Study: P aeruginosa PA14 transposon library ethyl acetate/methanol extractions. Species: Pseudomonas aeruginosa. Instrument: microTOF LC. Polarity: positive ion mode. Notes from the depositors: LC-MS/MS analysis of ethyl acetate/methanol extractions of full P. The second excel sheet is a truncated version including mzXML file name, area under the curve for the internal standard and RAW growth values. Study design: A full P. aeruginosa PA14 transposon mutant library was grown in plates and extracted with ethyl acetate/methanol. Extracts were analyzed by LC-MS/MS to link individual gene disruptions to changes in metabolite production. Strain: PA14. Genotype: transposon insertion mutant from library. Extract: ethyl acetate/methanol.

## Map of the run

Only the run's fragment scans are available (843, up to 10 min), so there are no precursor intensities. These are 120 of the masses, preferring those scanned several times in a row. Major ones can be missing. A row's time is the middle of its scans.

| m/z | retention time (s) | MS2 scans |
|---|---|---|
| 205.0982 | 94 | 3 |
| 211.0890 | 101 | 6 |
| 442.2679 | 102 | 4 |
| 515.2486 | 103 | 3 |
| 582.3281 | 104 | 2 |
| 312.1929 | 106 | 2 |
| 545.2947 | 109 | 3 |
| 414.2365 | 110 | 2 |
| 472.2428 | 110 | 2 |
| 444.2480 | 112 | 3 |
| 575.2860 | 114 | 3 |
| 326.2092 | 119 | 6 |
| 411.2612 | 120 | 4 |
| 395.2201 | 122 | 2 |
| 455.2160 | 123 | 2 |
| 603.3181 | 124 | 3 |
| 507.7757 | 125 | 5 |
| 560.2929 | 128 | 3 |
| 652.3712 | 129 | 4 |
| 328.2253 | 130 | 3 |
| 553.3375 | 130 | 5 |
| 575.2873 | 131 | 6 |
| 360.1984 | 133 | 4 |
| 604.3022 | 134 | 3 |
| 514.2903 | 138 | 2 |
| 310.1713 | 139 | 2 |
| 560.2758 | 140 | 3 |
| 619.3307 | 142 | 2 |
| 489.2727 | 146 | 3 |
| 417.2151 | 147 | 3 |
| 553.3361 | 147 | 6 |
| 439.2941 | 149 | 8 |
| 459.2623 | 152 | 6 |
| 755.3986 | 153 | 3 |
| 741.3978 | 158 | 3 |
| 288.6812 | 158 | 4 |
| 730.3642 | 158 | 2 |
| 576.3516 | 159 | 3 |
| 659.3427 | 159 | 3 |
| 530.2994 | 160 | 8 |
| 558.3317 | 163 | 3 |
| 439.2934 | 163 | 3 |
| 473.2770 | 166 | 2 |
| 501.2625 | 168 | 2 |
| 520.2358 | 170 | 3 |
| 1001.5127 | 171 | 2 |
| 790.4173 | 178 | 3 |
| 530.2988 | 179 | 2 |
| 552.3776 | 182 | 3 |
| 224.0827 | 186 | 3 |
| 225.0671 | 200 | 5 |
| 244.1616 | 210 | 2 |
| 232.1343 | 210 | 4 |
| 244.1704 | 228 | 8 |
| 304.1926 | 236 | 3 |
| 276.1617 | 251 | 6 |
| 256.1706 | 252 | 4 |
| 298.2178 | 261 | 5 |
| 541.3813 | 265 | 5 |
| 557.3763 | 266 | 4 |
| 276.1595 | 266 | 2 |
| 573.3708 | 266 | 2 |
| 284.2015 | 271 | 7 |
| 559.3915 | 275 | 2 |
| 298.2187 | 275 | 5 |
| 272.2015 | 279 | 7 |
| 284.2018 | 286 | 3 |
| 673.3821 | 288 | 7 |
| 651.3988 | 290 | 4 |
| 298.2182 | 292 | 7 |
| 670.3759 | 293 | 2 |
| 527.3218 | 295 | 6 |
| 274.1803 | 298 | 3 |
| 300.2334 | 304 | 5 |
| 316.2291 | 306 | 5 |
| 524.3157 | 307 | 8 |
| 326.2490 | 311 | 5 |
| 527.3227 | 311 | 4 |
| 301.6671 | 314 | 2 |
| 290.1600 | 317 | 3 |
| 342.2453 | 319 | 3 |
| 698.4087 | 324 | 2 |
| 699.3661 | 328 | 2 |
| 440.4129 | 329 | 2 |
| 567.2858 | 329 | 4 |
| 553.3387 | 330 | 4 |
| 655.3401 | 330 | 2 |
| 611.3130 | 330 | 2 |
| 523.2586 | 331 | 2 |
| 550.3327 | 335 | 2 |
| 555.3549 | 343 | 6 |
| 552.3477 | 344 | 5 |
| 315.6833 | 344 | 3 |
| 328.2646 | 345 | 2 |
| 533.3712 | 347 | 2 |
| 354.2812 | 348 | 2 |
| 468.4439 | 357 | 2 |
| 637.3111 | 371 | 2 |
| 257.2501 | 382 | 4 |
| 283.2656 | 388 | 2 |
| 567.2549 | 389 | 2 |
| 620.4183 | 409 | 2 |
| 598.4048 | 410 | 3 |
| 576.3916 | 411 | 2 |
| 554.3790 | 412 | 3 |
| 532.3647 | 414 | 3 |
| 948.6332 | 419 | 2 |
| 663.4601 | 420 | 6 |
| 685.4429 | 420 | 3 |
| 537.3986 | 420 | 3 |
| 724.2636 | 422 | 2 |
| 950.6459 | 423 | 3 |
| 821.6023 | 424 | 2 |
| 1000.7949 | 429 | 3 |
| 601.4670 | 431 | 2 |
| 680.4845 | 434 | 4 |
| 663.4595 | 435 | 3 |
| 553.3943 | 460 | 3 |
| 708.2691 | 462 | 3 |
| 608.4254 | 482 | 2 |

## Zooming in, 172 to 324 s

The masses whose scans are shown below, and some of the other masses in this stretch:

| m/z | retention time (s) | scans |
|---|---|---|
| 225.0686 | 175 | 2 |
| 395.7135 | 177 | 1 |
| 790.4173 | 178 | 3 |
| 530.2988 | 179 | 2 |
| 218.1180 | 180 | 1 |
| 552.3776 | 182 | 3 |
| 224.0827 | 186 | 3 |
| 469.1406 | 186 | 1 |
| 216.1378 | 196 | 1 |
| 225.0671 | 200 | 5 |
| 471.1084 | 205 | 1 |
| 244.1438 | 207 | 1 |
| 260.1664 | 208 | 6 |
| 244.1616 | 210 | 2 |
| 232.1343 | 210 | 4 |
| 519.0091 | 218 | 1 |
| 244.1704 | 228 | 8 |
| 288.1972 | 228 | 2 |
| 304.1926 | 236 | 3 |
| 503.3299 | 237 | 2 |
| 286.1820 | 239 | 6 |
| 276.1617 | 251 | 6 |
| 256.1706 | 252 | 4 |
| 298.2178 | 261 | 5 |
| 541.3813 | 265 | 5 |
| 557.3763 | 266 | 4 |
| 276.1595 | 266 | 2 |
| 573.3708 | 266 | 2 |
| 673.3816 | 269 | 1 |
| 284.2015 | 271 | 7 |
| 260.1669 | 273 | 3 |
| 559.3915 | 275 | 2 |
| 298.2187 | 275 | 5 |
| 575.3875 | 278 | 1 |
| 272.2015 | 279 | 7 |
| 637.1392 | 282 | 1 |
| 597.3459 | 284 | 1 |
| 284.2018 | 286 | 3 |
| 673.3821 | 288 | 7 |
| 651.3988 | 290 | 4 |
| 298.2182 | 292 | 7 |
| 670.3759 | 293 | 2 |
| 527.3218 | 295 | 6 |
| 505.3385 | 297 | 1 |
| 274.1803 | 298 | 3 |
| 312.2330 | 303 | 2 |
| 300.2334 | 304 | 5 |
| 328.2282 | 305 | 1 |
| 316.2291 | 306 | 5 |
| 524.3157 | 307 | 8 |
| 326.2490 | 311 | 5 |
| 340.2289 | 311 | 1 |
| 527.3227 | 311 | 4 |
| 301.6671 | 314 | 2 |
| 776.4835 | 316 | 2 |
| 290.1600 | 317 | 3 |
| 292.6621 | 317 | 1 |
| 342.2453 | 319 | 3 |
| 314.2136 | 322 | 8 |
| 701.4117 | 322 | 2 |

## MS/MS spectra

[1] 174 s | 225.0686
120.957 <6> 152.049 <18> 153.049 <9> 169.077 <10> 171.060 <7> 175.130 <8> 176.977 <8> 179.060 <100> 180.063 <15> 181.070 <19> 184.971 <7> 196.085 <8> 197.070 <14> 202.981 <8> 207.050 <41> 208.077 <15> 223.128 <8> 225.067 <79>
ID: [M+H]+ of C13H8N2O2, probably phenazine-1-carboxylic acid, O=C(O)c1cccc2nc3ccccc3nc12. A better scan would help confirm this. (p = 0.73).
Possible structures for C13H8N2O2 [M+H]+ (probability): phenazine-1-carboxylic acid, O=C(O)c1cccc2nc3ccccc3nc12 (0.73); none of these (0.27)

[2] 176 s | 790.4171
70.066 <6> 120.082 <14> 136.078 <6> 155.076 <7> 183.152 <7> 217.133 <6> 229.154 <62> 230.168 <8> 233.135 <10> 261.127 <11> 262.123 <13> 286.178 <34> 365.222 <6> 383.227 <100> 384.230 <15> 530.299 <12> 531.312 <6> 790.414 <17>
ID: Assigned ions: 261.127 C19H17O+, 229.154 C11H21N2O3+, 120.082 C8H10N+, 70.066 C4H8N+. Tentatively CCC(C)C(NC(=O)C1CCCN1C(=O)CNC(=O)C1CCCN1C(=O)C(Cc1ccccc1)NC(=O)C1CCCN1C(=O)C(N)Cc1ccc(O)cc1)C(=O)O or a related isomer (C41H55N7O9, [M+H]+). (p = 0.58)

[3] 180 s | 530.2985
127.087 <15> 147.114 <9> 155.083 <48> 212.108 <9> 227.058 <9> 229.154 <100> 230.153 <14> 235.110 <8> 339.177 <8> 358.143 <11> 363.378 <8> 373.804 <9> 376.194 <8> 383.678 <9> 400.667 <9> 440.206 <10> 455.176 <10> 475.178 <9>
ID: Tentatively CCC(C)C(NC(=O)C1CCCN1C(=O)CNC(=O)C1CCCN1C(=O)C(N)Cc1ccccc1)C(=O)O or a related isomer (C27H39N5O6, [M+H]+). (p = 0.52). Likely class: Polypeptides. A better scan would help confirm this.
Possible structures for C27H39N5O6 [M+H]+ (probability): CCC(C)C(NC(=O)C1CCCN1C(=O)CNC(=O)C1CCCN1C(=O)C(N)Cc1ccccc1)C(=O)O (0.29); CC(C)CC(NC(=O)C1CCCN1C(=O)CNC(=O)C1CCCN1C(=O)C(N)Cc1ccccc1)C(=O)O (in silico) (0.07); CCC(C)C(NC(=O)C1CCCN1C(=O)C(Cc1ccccc1)NC(=O)C1CCCN1C(=O)CN)C(=O)O (0.03); none of these (0.61)

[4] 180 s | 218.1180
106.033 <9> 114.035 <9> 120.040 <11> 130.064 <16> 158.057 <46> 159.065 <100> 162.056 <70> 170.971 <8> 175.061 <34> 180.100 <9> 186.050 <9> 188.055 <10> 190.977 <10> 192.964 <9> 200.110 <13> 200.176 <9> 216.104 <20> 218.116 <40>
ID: Precursor loses C4H8 to 162.056. Assigned product ions: 162.056 C9H8NO2+, 130.064 C9H8N+. Best ion formula, uncertain: C13H16NO2+. Some main peaks are unassigned, so the spectrum may be mixed.

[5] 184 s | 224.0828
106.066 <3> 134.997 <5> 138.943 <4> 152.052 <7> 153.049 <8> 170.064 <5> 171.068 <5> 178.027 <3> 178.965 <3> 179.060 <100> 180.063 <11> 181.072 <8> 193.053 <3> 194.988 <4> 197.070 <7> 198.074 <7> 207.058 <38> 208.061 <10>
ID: Fragments: 207.058 C13H7N2O+, 179.060 C12H7N2+. [M+H]+ of C13H9N3O: phenazine-1-carboxamide, NC(=O)c1cccc2nc3ccccc3nc12. (p = 0.94). Likely class: Diazanaphthalenes.
Possible structures for C13H9N3O [M+H]+ (probability): phenazine-1-carboxamide, NC(=O)c1cccc2nc3ccccc3nc12 (0.94); none of these (0.06)

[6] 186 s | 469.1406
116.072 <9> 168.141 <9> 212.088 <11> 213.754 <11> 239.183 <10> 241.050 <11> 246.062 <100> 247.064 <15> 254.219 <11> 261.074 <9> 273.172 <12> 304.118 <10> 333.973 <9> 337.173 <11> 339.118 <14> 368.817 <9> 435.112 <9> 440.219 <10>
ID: Comes out with scan 5, and the two masses fit one molecule, C13H9N3O, as [M+H]+ there and [2M+Na]+ here. [2M+Na]+ of C13H9N3O, probably phenazine-1-carboxamide, NC(=O)c1cccc2nc3ccccc3nc12. (p = 0.88) Likely class: Diazanaphthalenes. Another ion of the same compound would help confirm this.

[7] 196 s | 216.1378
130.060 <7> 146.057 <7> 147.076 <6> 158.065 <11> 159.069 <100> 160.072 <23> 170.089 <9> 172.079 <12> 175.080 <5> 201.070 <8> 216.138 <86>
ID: Tentatively 4-pentyl-1H-quinolin-2-one, CCCCCc1cc(=O)[nH]c2ccccc12 or a related isomer (C14H17NO, [M+H]+). (p = 0.52) Likely class: Quinolines and derivatives. A better scan would help confirm this.

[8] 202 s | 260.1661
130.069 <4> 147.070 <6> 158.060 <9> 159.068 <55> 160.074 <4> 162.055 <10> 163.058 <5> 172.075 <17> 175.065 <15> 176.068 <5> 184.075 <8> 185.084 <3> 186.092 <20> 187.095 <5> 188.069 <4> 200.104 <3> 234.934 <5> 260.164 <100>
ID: Likely calcium adduct ion: CaC15H26N+. (p = 0.70)

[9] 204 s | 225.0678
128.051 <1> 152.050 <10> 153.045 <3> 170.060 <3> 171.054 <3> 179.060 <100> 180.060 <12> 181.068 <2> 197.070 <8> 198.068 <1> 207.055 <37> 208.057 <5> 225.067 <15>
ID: Assigned ions: 207.055 C13H7N2O+, 197.070 C12H9N2O+, 179.060 C12H7N2+, 152.050 C11H6N+. [M+H]+ of C13H8N2O2: phenazine-1-carboxylic acid, O=C(O)c1cccc2nc3ccccc3nc12. (p = 0.96). Likely class: Diazanaphthalenes.
Possible structures for C13H8N2O2 [M+H]+ (probability): phenazine-1-carboxylic acid, O=C(O)c1cccc2nc3ccccc3nc12 (0.96); none of these (0.04)

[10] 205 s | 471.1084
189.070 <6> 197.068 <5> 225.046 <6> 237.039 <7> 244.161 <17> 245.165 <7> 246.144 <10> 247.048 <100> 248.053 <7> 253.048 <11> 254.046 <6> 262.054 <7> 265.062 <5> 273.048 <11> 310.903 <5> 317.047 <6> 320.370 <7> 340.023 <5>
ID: Appears at about the same time as scan 9, and the two masses fit one molecule, C13H8N2O2, as [M+H]+ there and [2M+Na]+ here. The ion is then C26H16N4NaO4+.

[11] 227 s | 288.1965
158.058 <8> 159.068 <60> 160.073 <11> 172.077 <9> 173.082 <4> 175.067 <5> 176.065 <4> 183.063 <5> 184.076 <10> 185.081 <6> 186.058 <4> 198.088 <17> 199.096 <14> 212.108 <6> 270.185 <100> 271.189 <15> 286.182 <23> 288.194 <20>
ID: Precursor loses H2O to 270.185. Best ion formula, uncertain: C18H26NO2+. A better scan would help confirm this. (p = 0.82)

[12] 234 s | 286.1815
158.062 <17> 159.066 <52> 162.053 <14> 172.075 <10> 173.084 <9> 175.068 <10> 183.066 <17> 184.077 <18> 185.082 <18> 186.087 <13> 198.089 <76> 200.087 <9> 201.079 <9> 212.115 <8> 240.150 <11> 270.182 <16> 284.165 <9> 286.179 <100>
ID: Assigned ions: 198.089 C13H12NO+, 184.077 C12H10NO+, 172.075 C11H10NO+, 158.062 C10H8NO+. C18H24NO2+; most likely C18H23NO2 as [M+H]+. No structure assigned. (p = 0.85).
Possible structures for C18H23NO2 [M+H]+ (probability): CCCCCC=CCc1c(C)c(O)c2ccccc2[n+]1[O-] (0.22); 1-hydroxy-2-(non-1-en-1-yl)quinolin-4-one, CCCCCCCC=Cc1cc(=O)c2ccccc2n1O (0.03); none of these (0.75)

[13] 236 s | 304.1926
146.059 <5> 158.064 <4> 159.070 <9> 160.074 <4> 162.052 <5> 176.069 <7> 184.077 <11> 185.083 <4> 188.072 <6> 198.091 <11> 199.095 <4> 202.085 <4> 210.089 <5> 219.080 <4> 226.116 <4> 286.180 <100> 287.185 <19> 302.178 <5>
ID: Precursor loses H2O to 286.180. Fragment formulas: 286.180 C18H24NO2+, 188.072 C11H10NO2+, 176.069 C10H10NO2+. Best ion formula, uncertain: C18H26NO3+. (p = 0.61)

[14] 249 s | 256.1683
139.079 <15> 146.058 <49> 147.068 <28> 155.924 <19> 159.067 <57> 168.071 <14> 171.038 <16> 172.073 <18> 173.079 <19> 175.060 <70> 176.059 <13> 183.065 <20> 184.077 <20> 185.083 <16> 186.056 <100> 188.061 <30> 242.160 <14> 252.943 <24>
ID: Best ion formula, uncertain: C17H22NO+. A better scan would help confirm this. Some main peaks are unassigned, so the spectrum may be mixed.

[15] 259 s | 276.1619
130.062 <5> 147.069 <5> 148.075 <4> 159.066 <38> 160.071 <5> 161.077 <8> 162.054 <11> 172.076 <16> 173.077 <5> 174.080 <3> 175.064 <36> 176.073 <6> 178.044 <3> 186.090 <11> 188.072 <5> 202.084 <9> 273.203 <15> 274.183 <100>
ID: Best ion formula, uncertain: C16H22NO3+. A better scan would help confirm this.

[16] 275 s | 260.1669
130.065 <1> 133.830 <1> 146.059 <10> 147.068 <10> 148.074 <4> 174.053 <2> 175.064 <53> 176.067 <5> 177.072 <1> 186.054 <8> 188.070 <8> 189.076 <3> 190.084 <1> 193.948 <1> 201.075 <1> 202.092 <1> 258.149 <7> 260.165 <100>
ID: Assigned product ions: 188.070 C11H10NO2+, 146.059 C9H8NO+. C16H22NO2+; most likely C16H21NO2 as [M+H]+. No structure assigned. (p = 0.79).
Possible structures for C16H21NO2 [M+H]+ (probability): 2-heptyl-3-hydroxy-4(1H)-Quinolone, CCCCCCCc1nc2ccccc2c(O)c1O (0.39); none of these (0.61)

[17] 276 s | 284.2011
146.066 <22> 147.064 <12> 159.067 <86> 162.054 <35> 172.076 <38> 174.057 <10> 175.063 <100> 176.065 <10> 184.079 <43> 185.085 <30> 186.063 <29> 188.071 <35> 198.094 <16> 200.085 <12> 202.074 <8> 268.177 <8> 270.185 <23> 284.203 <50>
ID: Fragments: 270.185 C18H24NO+, 172.076 C11H10NO+. C19H26NO+; most likely C19H25NO as [M+H]+. No structure assigned. Some main peaks are unassigned, so the spectrum may be mixed.

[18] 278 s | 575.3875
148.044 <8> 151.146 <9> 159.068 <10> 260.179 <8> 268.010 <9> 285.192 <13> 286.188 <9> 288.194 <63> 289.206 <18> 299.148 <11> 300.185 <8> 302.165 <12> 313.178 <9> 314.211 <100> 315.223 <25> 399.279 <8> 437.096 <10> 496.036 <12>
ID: Best ion formula, uncertain: C36H51N2O4+. Another ion of the same compound would help confirm this. (p = 0.50)

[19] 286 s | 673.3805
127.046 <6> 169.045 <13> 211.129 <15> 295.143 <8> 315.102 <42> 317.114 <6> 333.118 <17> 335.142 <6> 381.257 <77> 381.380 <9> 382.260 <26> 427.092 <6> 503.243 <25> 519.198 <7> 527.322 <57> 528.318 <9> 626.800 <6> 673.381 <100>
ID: Precursor loses C6H10O4 to 527.322. C32H58NaO13+; most likely C32H58O13 as [M+Na]+. No structure assigned. A better scan would help confirm this. (p = 0.76).
Possible structures for C32H58O13 [M+Na]+ (probability): Rha-Rha-C10-C10, CCCCCCCC(CC(=O)O)OC(=O)CC(CCCCCCC)OC1OC(C)C(O)C(O)C1OC1OC(C)C(O)C(O)C1O (0.47); CCCCCCCC(CC(=O)O)OC(=O)CC(CCCCCCC)OC1OC(C)C(O)C(OC2OC(C)C(O)C(O)C2O)C1O (0.04); CCCCCCCC(CC(=O)O)OC(=O)CC(CCCCCCC)OC1(OC2OC(C)C(O)C(O)C2O)COC(C)C(O)C1O (0.04); CCCCCC(C)C(CC(=O)O)OC(=O)CC(OC1OC(C)C(O)C(O)C1OC1OC(C)C(O)C(O)C1O)C(C)CCCCC (0.03); none of these (0.42)

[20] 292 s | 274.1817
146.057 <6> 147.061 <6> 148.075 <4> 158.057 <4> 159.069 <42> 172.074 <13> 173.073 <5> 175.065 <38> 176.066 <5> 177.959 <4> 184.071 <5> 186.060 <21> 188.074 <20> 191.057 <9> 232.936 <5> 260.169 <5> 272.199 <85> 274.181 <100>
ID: Best ion formula, uncertain: C17H24NO2+. A better scan would help confirm this. Some main peaks are unassigned, so the spectrum may be mixed.

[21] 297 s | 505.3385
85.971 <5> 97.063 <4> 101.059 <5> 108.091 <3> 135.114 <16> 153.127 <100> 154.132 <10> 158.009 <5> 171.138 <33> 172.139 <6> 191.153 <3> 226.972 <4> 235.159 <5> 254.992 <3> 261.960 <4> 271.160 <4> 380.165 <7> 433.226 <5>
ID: [M+H]+ of C26H48O9; probably Rha-C10-C10, CCCCCCCC(CC(=O)O)OC(=O)CC(CCCCCCC)OC1OC(C)C(O)C(O)C1O or a near isomer. (p = 0.72) Likely class: Fatty Acyls. A better scan would help confirm this.

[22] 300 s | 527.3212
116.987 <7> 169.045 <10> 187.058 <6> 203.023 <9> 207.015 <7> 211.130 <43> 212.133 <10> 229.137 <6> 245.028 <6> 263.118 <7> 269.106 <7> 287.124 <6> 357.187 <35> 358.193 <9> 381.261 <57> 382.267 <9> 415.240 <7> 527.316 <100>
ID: Elutes with scan 21, and together they fit one molecule, C26H48O9, as [M+H]+ there and [M+Na]+ here. Precursor loses C6H10O4 to 381.261. [M+Na]+ of C26H48O9; probably Rha-C10-C10, CCCCCCCC(CC(=O)O)OC(=O)CC(CCCCCCC)OC1OC(C)C(O)C(O)C1O or a near isomer. (p = 0.70) Likely class: Fatty Acyls.

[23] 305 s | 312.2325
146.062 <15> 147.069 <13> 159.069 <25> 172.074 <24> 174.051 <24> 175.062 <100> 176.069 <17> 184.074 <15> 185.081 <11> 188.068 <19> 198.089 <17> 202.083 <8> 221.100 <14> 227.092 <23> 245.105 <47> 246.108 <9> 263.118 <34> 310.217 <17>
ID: Best ion formula, uncertain: C21H30NO+. A better scan would help confirm this. Some main peaks are unassigned, so the spectrum may be mixed.

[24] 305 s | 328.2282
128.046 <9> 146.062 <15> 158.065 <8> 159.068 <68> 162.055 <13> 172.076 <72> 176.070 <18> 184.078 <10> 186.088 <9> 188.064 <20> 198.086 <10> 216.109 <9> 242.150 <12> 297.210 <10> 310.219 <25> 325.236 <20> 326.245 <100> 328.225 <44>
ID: Precursor loses H2O to 310.219. Assigned ions: 310.219 C21H28NO+, 176.070 C10H10NO2+, 172.076 C11H10NO+. Composition C21H30NO2+; not identified further. (p = 0.93) Likely class: Quinolines and derivatives.

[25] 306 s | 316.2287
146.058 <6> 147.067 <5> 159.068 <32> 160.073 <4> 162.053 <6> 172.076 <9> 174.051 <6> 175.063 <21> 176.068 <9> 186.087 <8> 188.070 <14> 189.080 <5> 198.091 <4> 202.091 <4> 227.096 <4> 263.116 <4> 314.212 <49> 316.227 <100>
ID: Assigned product ions: 188.070 C11H10NO2+, 172.076 C11H10NO+, 162.053 C9H8NO2+, 146.058 C9H8NO+. C20H30NO2+; most likely C20H29NO2 as [M+H]+. No structure assigned. (p = 0.97). Likely class: Quinolines and derivatives.
Possible structures for C20H29NO2 [M+H]+ (probability): 1-hydroxy-2-undecylquinolin-4-one, CCCCCCCCCCCc1cc(=O)c2ccccc2n1O (0.46); 3-hydroxy-2-undecyl-1H-quinolin-4-one, CCCCCCCCCCCc1[nH]c2ccccc2c(=O)c1O (0.06); 2-decyl-1-hydroxy-3-methylquinolin-4-one, CCCCCCCCCCc1c(C)c(=O)c2ccccc2n1O (0.04); none of these (0.44)

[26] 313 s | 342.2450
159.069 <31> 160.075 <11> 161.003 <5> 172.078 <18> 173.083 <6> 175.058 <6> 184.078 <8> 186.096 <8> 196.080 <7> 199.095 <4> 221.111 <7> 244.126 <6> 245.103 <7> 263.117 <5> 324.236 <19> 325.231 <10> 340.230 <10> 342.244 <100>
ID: Precursor loses H2O to 324.236. Best ion formula, uncertain: C22H32NO2+. A better scan would help confirm this.

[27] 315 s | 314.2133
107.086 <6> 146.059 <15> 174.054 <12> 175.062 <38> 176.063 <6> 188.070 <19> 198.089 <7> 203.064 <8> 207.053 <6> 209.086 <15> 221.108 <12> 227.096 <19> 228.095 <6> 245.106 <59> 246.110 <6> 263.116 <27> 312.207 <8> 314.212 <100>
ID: Best ion formula, uncertain: C20H28NO2+. A better scan would help confirm this.

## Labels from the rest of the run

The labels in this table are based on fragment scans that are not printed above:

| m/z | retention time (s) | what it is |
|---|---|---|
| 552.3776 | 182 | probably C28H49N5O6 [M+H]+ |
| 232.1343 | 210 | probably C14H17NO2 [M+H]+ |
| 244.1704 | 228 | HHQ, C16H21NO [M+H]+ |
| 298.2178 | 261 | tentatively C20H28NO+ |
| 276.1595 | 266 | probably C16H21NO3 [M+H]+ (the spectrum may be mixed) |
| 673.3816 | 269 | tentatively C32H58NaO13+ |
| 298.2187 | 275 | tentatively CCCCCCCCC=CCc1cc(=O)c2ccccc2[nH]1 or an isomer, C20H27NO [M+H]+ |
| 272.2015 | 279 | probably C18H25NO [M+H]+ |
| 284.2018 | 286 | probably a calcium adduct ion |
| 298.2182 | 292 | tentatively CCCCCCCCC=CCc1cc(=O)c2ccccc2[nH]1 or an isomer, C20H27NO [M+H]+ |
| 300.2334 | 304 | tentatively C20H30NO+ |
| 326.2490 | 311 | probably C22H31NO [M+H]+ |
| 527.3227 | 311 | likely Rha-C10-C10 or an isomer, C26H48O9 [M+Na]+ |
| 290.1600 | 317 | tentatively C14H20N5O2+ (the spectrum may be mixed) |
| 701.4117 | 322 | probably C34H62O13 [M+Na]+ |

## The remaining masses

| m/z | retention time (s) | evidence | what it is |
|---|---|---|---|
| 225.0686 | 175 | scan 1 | likely phenazine-1-carboxylic acid, C13H8N2O2 [M+H]+ |
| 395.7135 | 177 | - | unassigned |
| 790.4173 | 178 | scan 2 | tentatively CCC(C)C(NC(=O)C1CCCN1C(=O)CNC(=O)C1CCCN1C(=O)C(Cc1ccccc1)NC(=O)C1CCCN1C(=O)C(N)Cc1ccc(O)cc1)C(=O)O or an isomer, C41H55N7O9 [M+H]+ |
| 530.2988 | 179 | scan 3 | tentatively CCC(C)C(NC(=O)C1CCCN1C(=O)CNC(=O)C1CCCN1C(=O)C(N)Cc1ccccc1)C(=O)O or an isomer, C27H39N5O6 [M+H]+ |
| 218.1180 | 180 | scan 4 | tentatively C13H16NO2+ (the spectrum may be mixed) |
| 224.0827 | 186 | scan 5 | phenazine-1-carboxamide, C13H9N3O [M+H]+ |
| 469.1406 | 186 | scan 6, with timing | probably [2M+Na]+ of the molecule that gives 224.0827 (phenazine-1-carboxamide) |
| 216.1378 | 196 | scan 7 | tentatively 4-pentyl-1H-quinolin-2-one or an isomer, C14H17NO [M+H]+ |
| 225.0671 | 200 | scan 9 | phenazine-1-carboxylic acid, C13H8N2O2 [M+H]+ |
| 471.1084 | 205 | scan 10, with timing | probably [2M+Na]+ of the molecule that gives 225.0671 (phenazine-1-carboxylic acid) |
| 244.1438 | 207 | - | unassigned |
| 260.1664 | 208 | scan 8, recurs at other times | probably a calcium adduct ion (perhaps background, or a peak's tail) |
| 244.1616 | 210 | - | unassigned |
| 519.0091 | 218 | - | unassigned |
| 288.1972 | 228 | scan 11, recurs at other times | tentatively C18H26NO2+ (perhaps background, or a peak's tail) |
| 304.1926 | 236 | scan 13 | tentatively C18H26NO3+ |
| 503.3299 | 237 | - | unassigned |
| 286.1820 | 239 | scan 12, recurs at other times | probably C18H23NO2 [M+H]+ (perhaps background, or a peak's tail) |
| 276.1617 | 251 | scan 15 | tentatively C16H22NO3+ |
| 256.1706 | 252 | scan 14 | tentatively C17H22NO+ (the spectrum may be mixed) |
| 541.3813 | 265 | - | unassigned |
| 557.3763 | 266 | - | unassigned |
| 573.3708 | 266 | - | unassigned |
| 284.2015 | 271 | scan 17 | probably C19H25NO [M+H]+ (the spectrum may be mixed) |
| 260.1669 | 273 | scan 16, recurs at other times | probably C16H21NO2 [M+H]+ (perhaps background, or a peak's tail) |
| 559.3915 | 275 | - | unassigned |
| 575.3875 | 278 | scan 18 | tentatively C36H51N2O4+ |
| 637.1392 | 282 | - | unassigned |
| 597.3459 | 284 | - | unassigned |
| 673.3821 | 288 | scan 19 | probably C32H58O13 [M+Na]+ |
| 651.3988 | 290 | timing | probably [M+H]+ of the molecule that gives 673.3821 (C32H58O13) |
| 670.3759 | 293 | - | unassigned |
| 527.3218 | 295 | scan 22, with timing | probably [M+Na]+ of the molecule that gives 505.3385 (likely Rha-C10-C10 or an isomer) |
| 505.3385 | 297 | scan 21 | likely Rha-C10-C10 or an isomer, C26H48O9 [M+H]+ |
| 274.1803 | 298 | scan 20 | tentatively C17H24NO2+ (the spectrum may be mixed) |
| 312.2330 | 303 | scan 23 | tentatively C21H30NO+ (the spectrum may be mixed) |
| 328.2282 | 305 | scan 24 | C21H30NO2+ |
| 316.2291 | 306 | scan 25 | probably C20H29NO2 [M+H]+ |
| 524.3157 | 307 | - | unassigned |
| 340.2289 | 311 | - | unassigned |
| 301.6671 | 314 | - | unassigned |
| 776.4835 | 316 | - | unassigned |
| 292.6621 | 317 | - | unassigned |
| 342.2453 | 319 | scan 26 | tentatively C22H32NO2+ |
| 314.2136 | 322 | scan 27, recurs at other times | tentatively C20H28NO2+ (perhaps background, or a peak's tail) |

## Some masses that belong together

- At 186 s, 2 masses probably come from one molecule, phenazine-1-carboxamide (C13H9N3O): 224.0827 [M+H]+ and 469.1406 [2M+Na]+.
- At 200 s, 2 masses probably come from one molecule, phenazine-1-carboxylic acid (C13H8N2O2): 225.0671 [M+H]+ and 471.1084 [2M+Na]+.
- At 288 s, 2 masses probably come from one molecule, C32H58O13: 673.3821 [M+Na]+ and 651.3988 [M+H]+.
- At 297 s, 2 masses probably come from one molecule, likely Rha-C10-C10 or an isomer (C26H48O9): 505.3385 [M+H]+ and 527.3218 [M+Na]+.